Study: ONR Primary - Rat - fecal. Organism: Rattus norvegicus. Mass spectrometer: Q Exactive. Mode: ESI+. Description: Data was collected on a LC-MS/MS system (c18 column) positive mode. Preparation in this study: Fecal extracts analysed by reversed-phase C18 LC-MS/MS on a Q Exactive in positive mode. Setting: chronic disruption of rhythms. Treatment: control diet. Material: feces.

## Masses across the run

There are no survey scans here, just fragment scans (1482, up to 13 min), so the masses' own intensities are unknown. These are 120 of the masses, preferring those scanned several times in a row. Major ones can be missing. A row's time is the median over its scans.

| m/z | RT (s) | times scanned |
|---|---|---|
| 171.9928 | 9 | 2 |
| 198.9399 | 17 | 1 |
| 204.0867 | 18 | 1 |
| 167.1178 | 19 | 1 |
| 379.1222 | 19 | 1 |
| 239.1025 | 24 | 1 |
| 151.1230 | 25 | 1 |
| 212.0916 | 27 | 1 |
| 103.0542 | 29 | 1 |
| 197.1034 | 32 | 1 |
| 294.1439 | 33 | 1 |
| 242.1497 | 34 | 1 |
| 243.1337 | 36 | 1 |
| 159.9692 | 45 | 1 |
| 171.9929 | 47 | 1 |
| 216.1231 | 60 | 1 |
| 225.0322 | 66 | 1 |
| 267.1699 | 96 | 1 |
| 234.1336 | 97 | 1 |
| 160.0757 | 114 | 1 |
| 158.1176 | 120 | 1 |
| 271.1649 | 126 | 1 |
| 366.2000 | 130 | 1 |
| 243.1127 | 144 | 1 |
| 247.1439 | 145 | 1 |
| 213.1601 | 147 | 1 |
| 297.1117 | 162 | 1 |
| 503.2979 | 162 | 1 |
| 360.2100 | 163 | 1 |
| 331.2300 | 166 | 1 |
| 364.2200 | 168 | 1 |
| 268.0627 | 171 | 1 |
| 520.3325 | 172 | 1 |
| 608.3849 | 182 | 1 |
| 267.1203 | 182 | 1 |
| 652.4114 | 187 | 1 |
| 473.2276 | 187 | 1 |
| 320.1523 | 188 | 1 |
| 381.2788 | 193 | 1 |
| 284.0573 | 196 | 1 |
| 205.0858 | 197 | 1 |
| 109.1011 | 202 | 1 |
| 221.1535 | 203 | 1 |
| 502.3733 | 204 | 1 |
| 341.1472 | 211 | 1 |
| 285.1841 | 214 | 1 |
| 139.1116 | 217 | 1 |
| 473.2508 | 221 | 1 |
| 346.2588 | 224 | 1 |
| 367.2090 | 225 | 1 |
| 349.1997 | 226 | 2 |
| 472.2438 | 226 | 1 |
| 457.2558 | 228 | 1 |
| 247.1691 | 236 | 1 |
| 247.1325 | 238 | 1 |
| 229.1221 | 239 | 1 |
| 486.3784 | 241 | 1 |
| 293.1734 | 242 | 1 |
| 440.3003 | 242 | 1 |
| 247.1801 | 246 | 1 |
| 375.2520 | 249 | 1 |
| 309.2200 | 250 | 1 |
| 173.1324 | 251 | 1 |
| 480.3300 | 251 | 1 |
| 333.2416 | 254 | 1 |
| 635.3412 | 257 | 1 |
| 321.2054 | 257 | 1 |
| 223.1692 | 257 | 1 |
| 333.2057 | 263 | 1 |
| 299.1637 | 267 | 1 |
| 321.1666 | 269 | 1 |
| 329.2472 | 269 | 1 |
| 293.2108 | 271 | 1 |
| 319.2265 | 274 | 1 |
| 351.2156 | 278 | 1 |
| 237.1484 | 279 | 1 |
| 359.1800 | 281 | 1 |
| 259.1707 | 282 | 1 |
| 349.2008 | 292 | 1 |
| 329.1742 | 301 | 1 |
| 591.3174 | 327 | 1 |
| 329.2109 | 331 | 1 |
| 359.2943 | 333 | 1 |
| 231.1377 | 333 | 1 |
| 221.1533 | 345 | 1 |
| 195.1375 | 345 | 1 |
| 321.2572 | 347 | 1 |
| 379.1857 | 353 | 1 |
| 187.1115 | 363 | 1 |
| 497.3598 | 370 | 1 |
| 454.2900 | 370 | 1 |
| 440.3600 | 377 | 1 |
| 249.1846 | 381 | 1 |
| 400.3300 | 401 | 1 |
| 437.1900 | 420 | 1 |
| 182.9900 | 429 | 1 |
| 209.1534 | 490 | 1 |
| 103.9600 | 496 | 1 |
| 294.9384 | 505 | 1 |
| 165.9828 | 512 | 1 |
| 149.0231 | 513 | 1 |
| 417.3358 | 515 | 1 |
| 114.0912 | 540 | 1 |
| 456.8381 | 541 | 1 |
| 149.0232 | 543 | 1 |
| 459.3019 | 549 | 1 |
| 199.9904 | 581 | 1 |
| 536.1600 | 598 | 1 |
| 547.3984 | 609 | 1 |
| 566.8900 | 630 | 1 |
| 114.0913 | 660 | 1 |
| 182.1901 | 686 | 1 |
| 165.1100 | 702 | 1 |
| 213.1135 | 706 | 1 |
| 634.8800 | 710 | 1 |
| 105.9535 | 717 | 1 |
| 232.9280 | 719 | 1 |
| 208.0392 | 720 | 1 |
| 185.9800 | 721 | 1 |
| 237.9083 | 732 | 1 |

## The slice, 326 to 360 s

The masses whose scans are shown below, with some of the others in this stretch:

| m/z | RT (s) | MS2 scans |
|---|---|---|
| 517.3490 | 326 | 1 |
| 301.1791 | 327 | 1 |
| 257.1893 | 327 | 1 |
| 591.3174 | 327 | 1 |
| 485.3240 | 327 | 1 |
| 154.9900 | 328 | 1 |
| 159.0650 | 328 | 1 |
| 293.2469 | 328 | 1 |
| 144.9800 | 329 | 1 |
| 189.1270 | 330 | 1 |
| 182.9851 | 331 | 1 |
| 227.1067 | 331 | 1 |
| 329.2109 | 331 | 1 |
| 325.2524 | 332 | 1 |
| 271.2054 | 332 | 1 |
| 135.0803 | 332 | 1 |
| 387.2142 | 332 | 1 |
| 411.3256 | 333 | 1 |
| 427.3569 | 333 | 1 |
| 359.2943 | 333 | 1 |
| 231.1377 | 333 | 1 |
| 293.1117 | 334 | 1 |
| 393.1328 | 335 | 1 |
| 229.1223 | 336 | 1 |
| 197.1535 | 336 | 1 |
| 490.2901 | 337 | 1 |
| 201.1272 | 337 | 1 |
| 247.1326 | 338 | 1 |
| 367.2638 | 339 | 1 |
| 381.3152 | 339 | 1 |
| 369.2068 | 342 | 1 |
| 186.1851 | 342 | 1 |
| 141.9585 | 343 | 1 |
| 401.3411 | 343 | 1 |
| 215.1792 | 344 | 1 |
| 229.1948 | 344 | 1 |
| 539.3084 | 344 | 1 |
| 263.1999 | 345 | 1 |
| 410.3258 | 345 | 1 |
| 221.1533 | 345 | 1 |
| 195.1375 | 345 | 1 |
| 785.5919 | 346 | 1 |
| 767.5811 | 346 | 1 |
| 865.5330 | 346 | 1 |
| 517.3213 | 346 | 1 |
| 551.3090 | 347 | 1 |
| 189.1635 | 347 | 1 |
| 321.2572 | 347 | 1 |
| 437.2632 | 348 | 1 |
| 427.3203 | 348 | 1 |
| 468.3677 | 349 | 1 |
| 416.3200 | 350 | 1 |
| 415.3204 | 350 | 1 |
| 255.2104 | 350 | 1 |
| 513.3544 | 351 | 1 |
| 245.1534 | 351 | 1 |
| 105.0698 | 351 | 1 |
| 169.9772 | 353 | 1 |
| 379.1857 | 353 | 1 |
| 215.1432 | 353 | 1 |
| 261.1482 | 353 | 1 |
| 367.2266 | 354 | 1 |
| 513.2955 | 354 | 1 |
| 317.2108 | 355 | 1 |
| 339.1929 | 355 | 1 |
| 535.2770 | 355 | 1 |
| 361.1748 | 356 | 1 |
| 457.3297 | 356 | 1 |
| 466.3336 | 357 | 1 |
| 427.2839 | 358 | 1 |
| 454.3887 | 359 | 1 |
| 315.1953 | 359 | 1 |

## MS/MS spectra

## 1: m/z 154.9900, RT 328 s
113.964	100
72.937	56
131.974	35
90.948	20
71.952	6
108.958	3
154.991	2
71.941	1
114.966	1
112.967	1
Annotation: Likely inorganic or metal-containing ion. Confidence 0.80.

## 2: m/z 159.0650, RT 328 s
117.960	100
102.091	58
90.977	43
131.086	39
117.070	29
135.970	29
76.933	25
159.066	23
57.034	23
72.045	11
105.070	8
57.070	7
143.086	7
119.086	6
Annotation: Likely inorganic or metal-containing ion. A better scan would help confirm this. Confidence 0.78.

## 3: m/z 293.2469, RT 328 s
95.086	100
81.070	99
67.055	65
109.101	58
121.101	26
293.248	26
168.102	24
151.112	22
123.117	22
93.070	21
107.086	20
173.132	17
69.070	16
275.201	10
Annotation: A weak lead: FA 18:3 methyl ester, C19H32O2, [M+H]+. Confidence 0.58.
Fragment ions:
67.055 C5H7+
69.070 C5H9+
81.070 C6H9+
93.070 C7H9+
95.086 C7H11+ loss of C12H22O2
107.086 C8H11+ loss of C11H22O2
109.101 C8H13+ loss of C11H20O2
121.101 C9H13+ loss of C10H20O2
123.117 C9H15+ loss of C10H18O2
151.112 C10H15O+ loss of C9H18O
293.248 C19H33O2+ (precursor)

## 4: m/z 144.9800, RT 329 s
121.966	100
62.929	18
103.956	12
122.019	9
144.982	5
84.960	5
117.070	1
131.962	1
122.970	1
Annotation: Likely inorganic or metal-containing ion. Confidence 0.80.

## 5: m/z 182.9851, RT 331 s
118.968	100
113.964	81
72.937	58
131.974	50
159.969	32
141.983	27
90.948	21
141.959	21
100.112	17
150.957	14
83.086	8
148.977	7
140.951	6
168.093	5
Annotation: Likely inorganic or metal-containing ion. Confidence 0.80.

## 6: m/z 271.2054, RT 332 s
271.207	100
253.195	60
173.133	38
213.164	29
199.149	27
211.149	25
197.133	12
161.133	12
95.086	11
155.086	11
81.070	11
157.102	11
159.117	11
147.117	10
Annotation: Composition C19H27O+; not identified further. Confidence 1.00.
Fragment ions:
81.070 C6H9+ loss of C13H18O
95.086 C7H11+ loss of C12H16O
147.117 C11H15+ loss of C8H12O
155.086 C12H11+ loss of C7H16O
157.102 C12H13+ loss of C7H14O
159.117 C12H15+ loss of C7H12O
161.133 C12H17+ loss of C7H10O
173.133 C13H17+ loss of C6H10O
197.133 C15H17+ loss of C4H10O
199.149 C15H19+ loss of C4H8O
211.149 C16H19+ loss of C3H8O
213.164 C16H21+ loss of C3H6O
253.195 C19H25+ loss of H2O
271.207 C19H27O+ (precursor)

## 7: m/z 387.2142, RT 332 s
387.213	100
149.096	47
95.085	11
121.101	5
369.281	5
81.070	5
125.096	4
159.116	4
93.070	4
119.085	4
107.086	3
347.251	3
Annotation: Ion formula probably C21H32NaO5+. Another ion of the same compound would help confirm this. Confidence 0.62.
Fragment ions:
81.070 C6H9+
93.070 C7H9+
95.085 C7H11+
107.086 C8H11+
119.085 C9H11+
121.101 C9H13+
125.096 C8H13O+
149.096 C10H13O+
159.116 C12H15+
387.213 C21H32NaO5+ (precursor)

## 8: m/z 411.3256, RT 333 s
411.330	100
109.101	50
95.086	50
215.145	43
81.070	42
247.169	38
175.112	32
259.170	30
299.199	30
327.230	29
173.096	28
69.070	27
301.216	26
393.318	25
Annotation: By mass alone: 109.101 C8H13+, 95.086 C7H11+, 81.070 C6H9+, 69.070 C5H9+. Formula: undetermined. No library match.

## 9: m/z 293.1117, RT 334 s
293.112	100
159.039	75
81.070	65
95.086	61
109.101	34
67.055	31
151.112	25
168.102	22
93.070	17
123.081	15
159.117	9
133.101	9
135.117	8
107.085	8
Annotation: By mass alone: 151.112 C10H15O+, 135.117 C10H15+, 133.101 C10H13+, 123.081 C8H11O+, 109.101 C8H13+, 107.085 C8H11+, 95.086 C7H11+, 93.070 C7H9+, 81.070 C6H9+, 67.055 C5H7+. Formula: undetermined. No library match.

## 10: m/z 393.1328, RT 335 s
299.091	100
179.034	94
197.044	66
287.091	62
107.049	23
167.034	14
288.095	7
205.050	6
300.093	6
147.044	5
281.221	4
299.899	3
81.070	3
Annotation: Likely formula C23H20O6 ([M+H]+, ion C23H21O6+). Confidence 1.00. Class: Diarylheptanoids.
Fragment ions:
107.049 C7H7O+
147.044 C9H7O2+
167.034 C8H7O4+
179.034 C9H7O4+
197.044 C9H9O5+ loss of C14H12O
205.050 C11H9O4+ loss of C12H12O2
287.091 C16H15O5+ loss of C7H6O
299.091 C17H15O5+ loss of C6H6O
Ranked candidates for C23H20O6 [M+H]+:
COc1cc(O)c(Cc2ccccc2O)c(O)c1C(=O)C=Cc1ccc(O)cc1: 17%
methylphelligrin A, COc1cc2c(c(O)c1Cc1ccccc1O)C(=O)CC(c1ccc(O)cc1)O2: 14%
Methylphelligrin B, COc1cc(O)c2c(c1Cc1ccccc1O)OC(c1ccc(O)cc1)CC2=O: 11%
COc1cc(O)c(Cc2ccccc2O)c2c1C(=O)CC(c1ccc(O)cc1)O2 (in silico): 10%
other: 48%

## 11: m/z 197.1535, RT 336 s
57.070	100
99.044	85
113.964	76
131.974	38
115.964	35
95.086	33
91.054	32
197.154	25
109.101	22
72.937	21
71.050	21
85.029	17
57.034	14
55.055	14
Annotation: Likely formula C12H20O2 ([M+H]+, ion C12H21O2+). Confidence 0.80.
Fragment ions:
55.055 C4H7+ loss of C8H14O2
57.034 C3H5O+ loss of C9H16O
57.070 C4H9+ loss of C8H12O2
71.050 C4H7O+ loss of C8H14O
85.029 C4H5O2+ loss of C8H16
91.054 C7H7+
95.086 C7H11+ loss of C5H10O2
99.044 C5H7O2+ loss of C7H14
109.101 C8H13+ loss of C4H8O2
197.154 C12H21O2+ (precursor)

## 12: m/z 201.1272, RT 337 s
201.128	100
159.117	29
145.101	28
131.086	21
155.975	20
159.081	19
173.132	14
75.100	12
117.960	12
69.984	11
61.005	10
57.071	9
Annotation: Composition C14H17O+; not identified further. Confidence 0.92.
Fragment ions:
57.071 C4H9+ loss of C10H8O
131.086 C10H11+ loss of C4H6O
145.101 C11H13+ loss of C3H4O
159.081 C11H11O+ loss of C3H6
159.117 C12H15+ loss of C2H2O
173.132 C13H17+ loss of CO
201.128 C14H17O+ (precursor)
Ranked candidates for C14H16O [M+H]+:
O=CC1(c2cccc3c2CCCC3)CC1: 8%
5,6,6a,7,8,9-hexahydro-4H-phenalene-2-carbaldehyde, O=Cc1cc2c3c(c1)CCCC3CCC2: 7%
3,4,5,6,7,8-hexahydro-2H-anthracen-1-one, O=C1CCCc2cc3c(cc21)CCCC3: 6%
other: 79%

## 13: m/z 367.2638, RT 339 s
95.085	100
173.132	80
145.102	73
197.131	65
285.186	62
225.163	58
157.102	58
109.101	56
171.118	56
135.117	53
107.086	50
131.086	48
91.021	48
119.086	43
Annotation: Ion formula probably C25H35O2+. Another ion of the same compound would help confirm this. Confidence 0.66.
Fragment ions:
95.085 C7H11+
107.086 C8H11+
109.101 C8H13+
119.086 C9H11+
131.086 C10H11+
135.117 C10H15+
145.102 C11H13+
157.102 C12H13+
171.118 C13H15+ loss of C12H20O2
173.132 C13H17+ loss of C12H18O2
225.163 C17H21+ loss of C8H14O2
285.186 C19H25O2+ loss of C6H10

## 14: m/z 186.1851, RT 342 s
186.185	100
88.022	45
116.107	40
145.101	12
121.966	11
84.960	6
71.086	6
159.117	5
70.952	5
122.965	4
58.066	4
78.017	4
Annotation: Composition C11H24NO+; not identified further. A better scan would help confirm this.

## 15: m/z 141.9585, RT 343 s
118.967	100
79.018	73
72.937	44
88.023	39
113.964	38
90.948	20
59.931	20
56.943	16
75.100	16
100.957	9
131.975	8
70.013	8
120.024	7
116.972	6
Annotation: Likely inorganic or metal-containing ion. Confidence 0.80.

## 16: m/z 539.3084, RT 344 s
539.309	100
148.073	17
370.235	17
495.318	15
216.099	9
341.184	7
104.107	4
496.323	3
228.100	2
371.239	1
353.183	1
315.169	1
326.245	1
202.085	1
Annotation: Likely formula C29H44N2O6 ([M+Na]+, ion C29H44N2NaO6+). Confidence 0.77.
Fragment ions:
104.107 C5H14NO+
148.073 C7H11NNaO+
216.099 C11H15NNaO2+
228.100 C12H15NNaO2+
315.169 C16H24N2NaO3+
326.245 C20H33NNaO+
341.184 C18H26N2NaO3+ loss of C11H18O3
353.183 C19H26N2NaO3+ loss of C10H18O3
370.235 C21H33NNaO3+ loss of C8H11NO3
495.318 C28H44N2NaO4+ loss of CO2
539.309 C29H44N2NaO6+ (precursor)

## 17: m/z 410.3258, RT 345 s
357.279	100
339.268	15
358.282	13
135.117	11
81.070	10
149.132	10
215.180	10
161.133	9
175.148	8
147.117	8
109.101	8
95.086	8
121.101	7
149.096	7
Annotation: [M+NH4]+ of C24H40O4; probably Deoxycholic acid, CC(CCC(=O)O)C1CCC2C3CCC4CC(O)CCC4(C)C3CC(O)C12C or a near isomer. Confidence 0.85. Class: Steroids and steroid derivatives.
Fragment ions:
81.070 C6H9+
95.086 C7H11+
109.101 C8H13+
121.101 C9H13+
135.117 C10H15+
147.117 C11H15+
149.096 C10H13O+
149.132 C11H17+
161.133 C12H17+
175.148 C13H19+
215.180 C16H23+
339.268 C24H35O+
357.279 C24H37O2+ loss of 2 H2O + NH3
Ranked candidates for C24H40O4 [M+NH4]+:
Deoxycholic acid, CC(CCC(=O)O)C1CCC2C3CCC4CC(O)CCC4(C)C3CC(O)C12C: 36%
Hyodeoxycholic acid, CC(CCC(=O)O)C1CCC2C3CC(O)C4CC(O)CCC4(C)C3CCC12C: 8%
ChenoDeoxyCholic acid, CC(CCC(=O)O)C1CCC2C3C(O)CC4CC(O)CCC4(C)C3CCC12C: 8%
CC(CCC(=O)O)C1CCC2C3CCC4CC(O)CCC4(C)C3C(O)CC12C: 4%
11beta,12beta-Dihydroxy-5beta-cholan-24-oic Acid, CC(CCC(=O)O)C1CCC2C3CCC4CCCCC4(C)C3C(O)C(O)C12C: 4%
other: 40%

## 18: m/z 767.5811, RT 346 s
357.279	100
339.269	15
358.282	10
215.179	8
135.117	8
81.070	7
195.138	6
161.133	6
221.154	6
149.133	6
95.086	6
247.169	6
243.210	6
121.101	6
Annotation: Tentatively CC(CCC(=O)OC1CCC2(C)C(CCC3C2CC(O)C2(C)C(C(C)CCC(=O)O)CCC32)C1)C1CCC2C3CCC4CC(O)CCC4(C)C3CC(O)C12C or a related isomer (C48H78O7, [M+H]+). Confidence 0.51. Class: Steroids and steroid derivatives.
Fragment ions:
81.070 C6H9+
95.086 C7H11+
121.101 C9H13+
135.117 C10H15+
149.133 C11H17+
161.133 C12H17+
195.138 C12H19O2+
215.179 C16H23+
221.154 C14H21O2+
243.210 C18H27+
247.169 C16H23O2+
339.269 C24H35O+
357.279 C24H37O2+

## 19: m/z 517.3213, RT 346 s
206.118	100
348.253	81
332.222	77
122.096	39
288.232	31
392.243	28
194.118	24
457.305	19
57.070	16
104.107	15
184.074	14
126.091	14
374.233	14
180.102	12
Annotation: By mass alone: 126.091 C7H12NO+, 122.096 C8H12N+, 104.107 C5H14NO+, 57.070 C4H9+. Formula: undetermined. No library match.

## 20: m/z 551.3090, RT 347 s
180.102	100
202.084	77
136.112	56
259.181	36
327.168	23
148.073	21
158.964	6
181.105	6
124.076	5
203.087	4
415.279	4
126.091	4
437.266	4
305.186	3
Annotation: By mass alone: 136.112 C9H14N+, 124.076 C7H10NO+. Formula: undetermined. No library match.

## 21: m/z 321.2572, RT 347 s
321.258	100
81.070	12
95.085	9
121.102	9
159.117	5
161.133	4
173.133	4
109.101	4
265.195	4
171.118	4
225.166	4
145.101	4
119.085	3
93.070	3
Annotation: Ion formula probably C24H33+. Confidence 0.56.
Fragment ions:
81.070 C6H9+
93.070 C7H9+
95.085 C7H11+
109.101 C8H13+
119.085 C9H11+
121.102 C9H13+
145.101 C11H13+ loss of C13H20
159.117 C12H15+ loss of C12H18
161.133 C12H17+ loss of C12H16
171.118 C13H15+ loss of C11H18
173.133 C13H17+ loss of C11H16
265.195 C20H25+ loss of C4H8
321.258 C24H33+ (precursor)

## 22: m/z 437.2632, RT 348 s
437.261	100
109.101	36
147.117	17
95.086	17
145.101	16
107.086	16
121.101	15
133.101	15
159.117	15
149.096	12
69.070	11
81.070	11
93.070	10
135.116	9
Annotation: Appears at about the same time as scan 17, and the two masses fit one molecule, C24H40O4, as [M+NH4]+ there and [M+2Na-H]+ here. From this scan alone: By mass alone: 159.117 C12H15+, 149.096 C10H13O+, 147.117 C11H15+, 145.101 C11H13+, 135.116 C10H15+, 133.101 C10H13+, 121.101 C9H13+, 109.101 C8H13+, 107.086 C8H11+, 95.086 C7H11+, 93.070 C7H9+, 81.070 C6H9+, 69.070 C5H9+. Tentative formulas, best first: C23H37N2O6+ 0.11. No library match.

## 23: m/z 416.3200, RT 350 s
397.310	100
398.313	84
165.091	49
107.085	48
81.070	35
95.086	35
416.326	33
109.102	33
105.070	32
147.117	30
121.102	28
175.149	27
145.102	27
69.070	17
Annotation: By mass alone: 165.091 C10H13O2+, 147.117 C11H15+, 121.102 C9H13+, 109.102 C8H13+, 107.085 C8H11+, 105.070 C8H9+, 95.086 C7H11+, 81.070 C6H9+, 69.070 C5H9+. Formula: undetermined. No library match.

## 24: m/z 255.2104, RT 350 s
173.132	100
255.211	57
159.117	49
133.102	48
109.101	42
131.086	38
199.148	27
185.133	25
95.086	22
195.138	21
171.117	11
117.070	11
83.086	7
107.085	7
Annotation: Composition C19H27+; not identified further. Confidence 1.00.
Fragment ions:
83.086 C6H11+ loss of C13H16
95.086 C7H11+ loss of C12H16
107.085 C8H11+ loss of C11H16
109.101 C8H13+ loss of C11H14
117.070 C9H9+ loss of C10H18
131.086 C10H11+ loss of C9H16
133.102 C10H13+ loss of C9H14
159.117 C12H15+ loss of C7H12
171.117 C13H15+ loss of C6H12
173.132 C13H17+ loss of C6H10
185.133 C14H17+ loss of C5H10
199.148 C15H19+ loss of C4H8
255.211 C19H27+ (precursor)
Ranked candidates:
18-Norabieta-8,11,13-trien-4-ol, CC(C)c1ccc2c(c1)CCC1C(C)(O)CCCC21C as [M+H-H2O]+: 21%
C=C1CCCC2(C)c3ccc(C(C)C)cc3CCC12 as [M+H]+: 17%
CC1=CCC2(C)c3ccc(C(C)C)cc3CCC2C1 as [M+H]+: 4%
other: 58%

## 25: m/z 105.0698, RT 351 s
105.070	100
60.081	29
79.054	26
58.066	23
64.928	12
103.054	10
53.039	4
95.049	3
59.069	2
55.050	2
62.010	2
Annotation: Composition C8H9+; not identified further.

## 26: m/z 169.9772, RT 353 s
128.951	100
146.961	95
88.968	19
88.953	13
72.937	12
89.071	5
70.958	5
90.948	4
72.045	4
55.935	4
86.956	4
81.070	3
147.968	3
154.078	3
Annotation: Likely inorganic or metal-containing ion. Confidence 0.80.

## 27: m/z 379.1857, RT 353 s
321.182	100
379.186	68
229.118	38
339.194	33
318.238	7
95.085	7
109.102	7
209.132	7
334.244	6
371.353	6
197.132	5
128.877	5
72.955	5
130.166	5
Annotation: By mass alone: 109.102 C8H13+, 95.085 C7H11+. Formula: undetermined. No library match.

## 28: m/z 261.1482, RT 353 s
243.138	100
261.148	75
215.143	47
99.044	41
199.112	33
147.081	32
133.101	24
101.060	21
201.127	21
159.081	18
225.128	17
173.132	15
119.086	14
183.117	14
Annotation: Likely formula C16H20O3 ([M+H]+, ion C16H21O3+). Confidence 0.81.
Fragment ions:
99.044 C5H7O2+ loss of C11H14O
101.060 C5H9O2+ loss of C11H12O
119.086 C9H11+ loss of C7H10O3
133.101 C10H13+ loss of C6H8O3
147.081 C10H11O+ loss of C6H10O2
159.081 C11H11O+ loss of C5H10O2
173.132 C13H17+ loss of C3H4O3
183.117 C14H15+ loss of C2H6O3
199.112 C14H15O+ loss of C2H6O2
201.127 C14H17O+ loss of C2H4O2
215.143 C15H19O+ loss of CH2O2
225.128 C16H17O+ loss of 2 H2O
243.138 C16H19O2+ loss of H2O
261.148 C16H21O3+ (precursor)
Ranked candidates:
CC(O)C=CC1C=CC(=O)C1=CCCCCCC(=O)O as [M+H-H2O]+: 5%
CC=CCC1C=CC(=O)C1=CCC1CCCC(=O)O1 as [M+H]+: 5%
other: 90%

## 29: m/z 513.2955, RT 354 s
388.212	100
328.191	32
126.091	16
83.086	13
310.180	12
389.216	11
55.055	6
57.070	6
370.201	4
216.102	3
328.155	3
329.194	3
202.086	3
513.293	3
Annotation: Likely formula C29H40N2O6 ([M+H]+, ion C29H41N2O6+). Confidence 0.82.
Fragment ions:
55.055 C4H7+
57.070 C4H9+
83.086 C6H11+
126.091 C7H12NO+
310.180 C20H24NO2+
328.191 C20H26NO3+ loss of C9H15NO3
370.201 C22H28NO4+ loss of C7H13NO2
388.212 C22H30NO5+ loss of C7H11NO
513.293 C29H41N2O6+ (precursor)

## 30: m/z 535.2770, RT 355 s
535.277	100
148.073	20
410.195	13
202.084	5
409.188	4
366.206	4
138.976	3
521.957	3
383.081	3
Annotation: Appears at about the same time as scan 29, and the two masses fit one molecule, C29H40N2O6, as [M+H]+ there and [M+Na]+ here. The ion is then C29H40N2NaO6+.
Fragment ions:
148.073 C7H11NNaO+
202.084 C10H13NNaO2+
409.188 C24H27NO5+•
535.277 C29H40N2NaO6+ (precursor)

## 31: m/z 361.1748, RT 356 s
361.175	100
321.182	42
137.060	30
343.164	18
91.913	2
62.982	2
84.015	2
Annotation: Mass differences fit H2O to 343.164. Tentative formulas, best first: C19H25N2O5+ 0.80; C15H31NaO6P+ 0.13. Top candidate: [M+H]+ of C19H24N2O5. If C19H25N2O5+: fragments: 343.164 C19H23N2O4+, 137.060 C8H9O2+. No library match.

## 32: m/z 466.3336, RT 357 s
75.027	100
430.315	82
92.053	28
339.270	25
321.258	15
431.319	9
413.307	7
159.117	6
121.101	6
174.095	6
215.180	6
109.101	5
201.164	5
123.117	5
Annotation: Tentatively CSCCNC(=O)CCC(C)C1CCC2C3CCC4CC(O)CCC4(C)C3CC(O)C12C or a related isomer (C27H47NO3S, [M+H]+). Confidence 0.52. Class: Steroids and steroid derivatives.
Fragment ions:
75.027 C3H7S+
92.053 C3H10NS+
109.101 C8H13+
121.101 C9H13+
123.117 C9H15+
159.117 C12H15+
174.095 C8H16NOS+
201.164 C15H21+
215.180 C16H23+
321.258 C24H33+
339.270 C24H35O+
413.307 C24H45O3S+ loss of C3H3N
430.315 C27H44NOS+ loss of 2 H2O
Ranked candidates for C27H47NO3S [M+H]+:
CSCCNC(=O)CCC(C)C1CCC2C3CCC4CC(O)CCC4(C)C3CC(O)C12C: 30%
CSCCNC(=O)CCC(C)C1CCC2C3C(O)CC4CC(O)CCC4(C)C3CCC12C: 19%
other: 51%

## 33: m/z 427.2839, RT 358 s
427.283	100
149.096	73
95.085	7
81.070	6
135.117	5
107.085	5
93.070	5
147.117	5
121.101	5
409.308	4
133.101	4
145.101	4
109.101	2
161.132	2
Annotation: Ion formula probably C27H39O4+. Confidence 0.73.
Fragment ions:
81.070 C6H9+
93.070 C7H9+
95.085 C7H11+
107.085 C8H11+
121.101 C9H13+
133.101 C10H13+
135.117 C10H15+
145.101 C11H13+
147.117 C11H15+
149.096 C10H13O+
427.283 C27H39O4+ (precursor)

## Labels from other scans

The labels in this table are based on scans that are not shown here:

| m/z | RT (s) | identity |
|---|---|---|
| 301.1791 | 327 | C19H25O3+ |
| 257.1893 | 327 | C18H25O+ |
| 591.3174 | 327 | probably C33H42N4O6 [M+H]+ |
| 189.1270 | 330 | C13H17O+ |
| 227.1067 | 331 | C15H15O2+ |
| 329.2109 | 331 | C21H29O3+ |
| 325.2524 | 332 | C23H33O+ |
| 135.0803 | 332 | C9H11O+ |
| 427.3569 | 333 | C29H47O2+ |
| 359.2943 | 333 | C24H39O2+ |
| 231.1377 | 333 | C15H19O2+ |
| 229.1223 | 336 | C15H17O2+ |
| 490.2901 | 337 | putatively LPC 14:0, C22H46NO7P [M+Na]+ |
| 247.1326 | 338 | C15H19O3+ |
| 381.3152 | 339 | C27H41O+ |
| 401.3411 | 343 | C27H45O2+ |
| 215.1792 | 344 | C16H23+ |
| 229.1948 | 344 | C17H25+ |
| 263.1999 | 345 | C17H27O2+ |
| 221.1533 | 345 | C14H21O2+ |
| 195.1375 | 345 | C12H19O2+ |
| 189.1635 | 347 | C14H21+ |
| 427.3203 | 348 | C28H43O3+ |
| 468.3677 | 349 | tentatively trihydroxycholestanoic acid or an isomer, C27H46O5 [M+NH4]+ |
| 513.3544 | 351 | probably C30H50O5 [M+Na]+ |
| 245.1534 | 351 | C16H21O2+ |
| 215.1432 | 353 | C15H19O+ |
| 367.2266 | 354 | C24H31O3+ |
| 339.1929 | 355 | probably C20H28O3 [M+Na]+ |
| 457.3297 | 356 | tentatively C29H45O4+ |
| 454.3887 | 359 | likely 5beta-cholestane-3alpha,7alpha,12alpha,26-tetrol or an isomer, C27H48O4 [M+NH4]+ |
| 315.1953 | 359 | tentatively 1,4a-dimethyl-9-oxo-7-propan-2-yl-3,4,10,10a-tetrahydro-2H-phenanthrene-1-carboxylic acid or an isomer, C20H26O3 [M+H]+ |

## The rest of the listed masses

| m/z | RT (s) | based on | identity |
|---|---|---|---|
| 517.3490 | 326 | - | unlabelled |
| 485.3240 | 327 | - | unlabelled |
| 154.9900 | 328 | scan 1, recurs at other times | probably an inorganic or metal-containing ion (perhaps background, or a peak's tail) |
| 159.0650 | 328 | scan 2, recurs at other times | probably an inorganic or metal-containing ion (perhaps background, or a peak's tail) |
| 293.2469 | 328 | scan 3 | tentatively FA 18:3 methyl ester, C19H32O2 [M+H]+ |
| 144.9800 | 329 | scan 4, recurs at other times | probably an inorganic or metal-containing ion (perhaps background, or a peak's tail) |
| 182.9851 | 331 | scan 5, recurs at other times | probably an inorganic or metal-containing ion (perhaps background, or a peak's tail) |
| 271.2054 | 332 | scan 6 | C19H27O+ |
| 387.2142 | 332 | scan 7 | tentatively C21H32NaO5+ |
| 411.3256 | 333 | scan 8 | unlabelled |
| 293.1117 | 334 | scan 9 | unlabelled |
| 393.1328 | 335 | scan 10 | probably C23H20O6 [M+H]+ |
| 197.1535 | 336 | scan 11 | probably C12H20O2 [M+H]+ |
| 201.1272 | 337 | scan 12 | C14H17O+ |
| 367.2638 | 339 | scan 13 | tentatively C25H35O2+ |
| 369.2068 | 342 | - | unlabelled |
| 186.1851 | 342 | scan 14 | probably C11H24NO+ |
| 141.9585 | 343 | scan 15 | probably an inorganic or metal-containing ion |
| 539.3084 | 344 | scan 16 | probably C29H44N2O6 [M+Na]+ |
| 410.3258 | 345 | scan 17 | likely Deoxycholic acid or an isomer, C24H40O4 [M+NH4]+ |
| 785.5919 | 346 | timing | probably [2M+H]+ of the molecule that gives 410.3258 (likely Deoxycholic acid or an isomer) |
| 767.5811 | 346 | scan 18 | tentatively CC(CCC(=O)OC1CCC2(C)C(CCC3C2CC(O)C2(C)C(C(C)CCC(=O)O)CCC32)C1)C1CCC2C3CCC4CC(O)CCC4(C)C3CC(O)C12C or an isomer, C48H78O7 [M+H]+ |
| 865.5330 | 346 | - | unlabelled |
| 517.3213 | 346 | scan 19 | unlabelled |
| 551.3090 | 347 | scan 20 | unlabelled |
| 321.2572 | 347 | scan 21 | tentatively C24H33+ |
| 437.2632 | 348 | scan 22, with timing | probably [M+2Na-H]+ of the molecule that gives 410.3258 (likely Deoxycholic acid or an isomer) |
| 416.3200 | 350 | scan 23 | unlabelled |
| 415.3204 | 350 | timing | probably [M+H-2H2O]+ of the molecule that gives 468.3677 (tentatively trihydroxycholestanoic acid or an isomer) |
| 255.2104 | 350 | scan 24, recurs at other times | C19H27+ (perhaps background, or a peak's tail) |
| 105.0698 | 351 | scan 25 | probably C8H9+ |
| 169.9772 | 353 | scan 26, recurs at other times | probably an inorganic or metal-containing ion (perhaps background, or a peak's tail) |
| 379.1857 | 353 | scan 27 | unlabelled |
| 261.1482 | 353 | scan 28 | probably C16H20O3 [M+H]+ |
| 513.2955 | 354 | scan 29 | probably C29H40N2O6 [M+H]+ |
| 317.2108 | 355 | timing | probably [M+H]+ of the molecule that gives 339.1929 (C20H28O3) |
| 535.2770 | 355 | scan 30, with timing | probably [M+Na]+ of the molecule that gives 513.2955 (C29H40N2O6) |
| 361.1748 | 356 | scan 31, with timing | probably [M+2Na-H]+ of the molecule that gives 339.1929 (C20H28O3) |
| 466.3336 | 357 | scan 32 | tentatively CSCCNC(=O)CCC(C)C1CCC2C3CCC4CC(O)CCC4(C)C3CC(O)C12C or an isomer, C27H47NO3S [M+H]+ |
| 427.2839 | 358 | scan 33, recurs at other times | tentatively C27H39O4+ (perhaps background, or a peak's tail) |

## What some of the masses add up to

- At 345 s, 3 masses probably come from one molecule, likely Deoxycholic acid or an isomer (C24H40O4): 410.3258 [M+NH4]+, 437.2632 [M+2Na-H]+ and 785.5919 [2M+H]+.
- At 349 s, 2 masses probably come from one molecule, tentatively trihydroxycholestanoic acid or an isomer (C27H46O5): 468.3677 [M+NH4]+ and 415.3204 [M+H-2H2O]+.
- At 354 s, 2 masses probably come from one molecule, C29H40N2O6: 513.2955 [M+H]+ and 535.2770 [M+Na]+.
- At 355 s, 3 masses probably come from one molecule, C20H28O3: 339.1929 [M+Na]+, 317.2108 [M+H]+ and 361.1748 [M+2Na-H]+.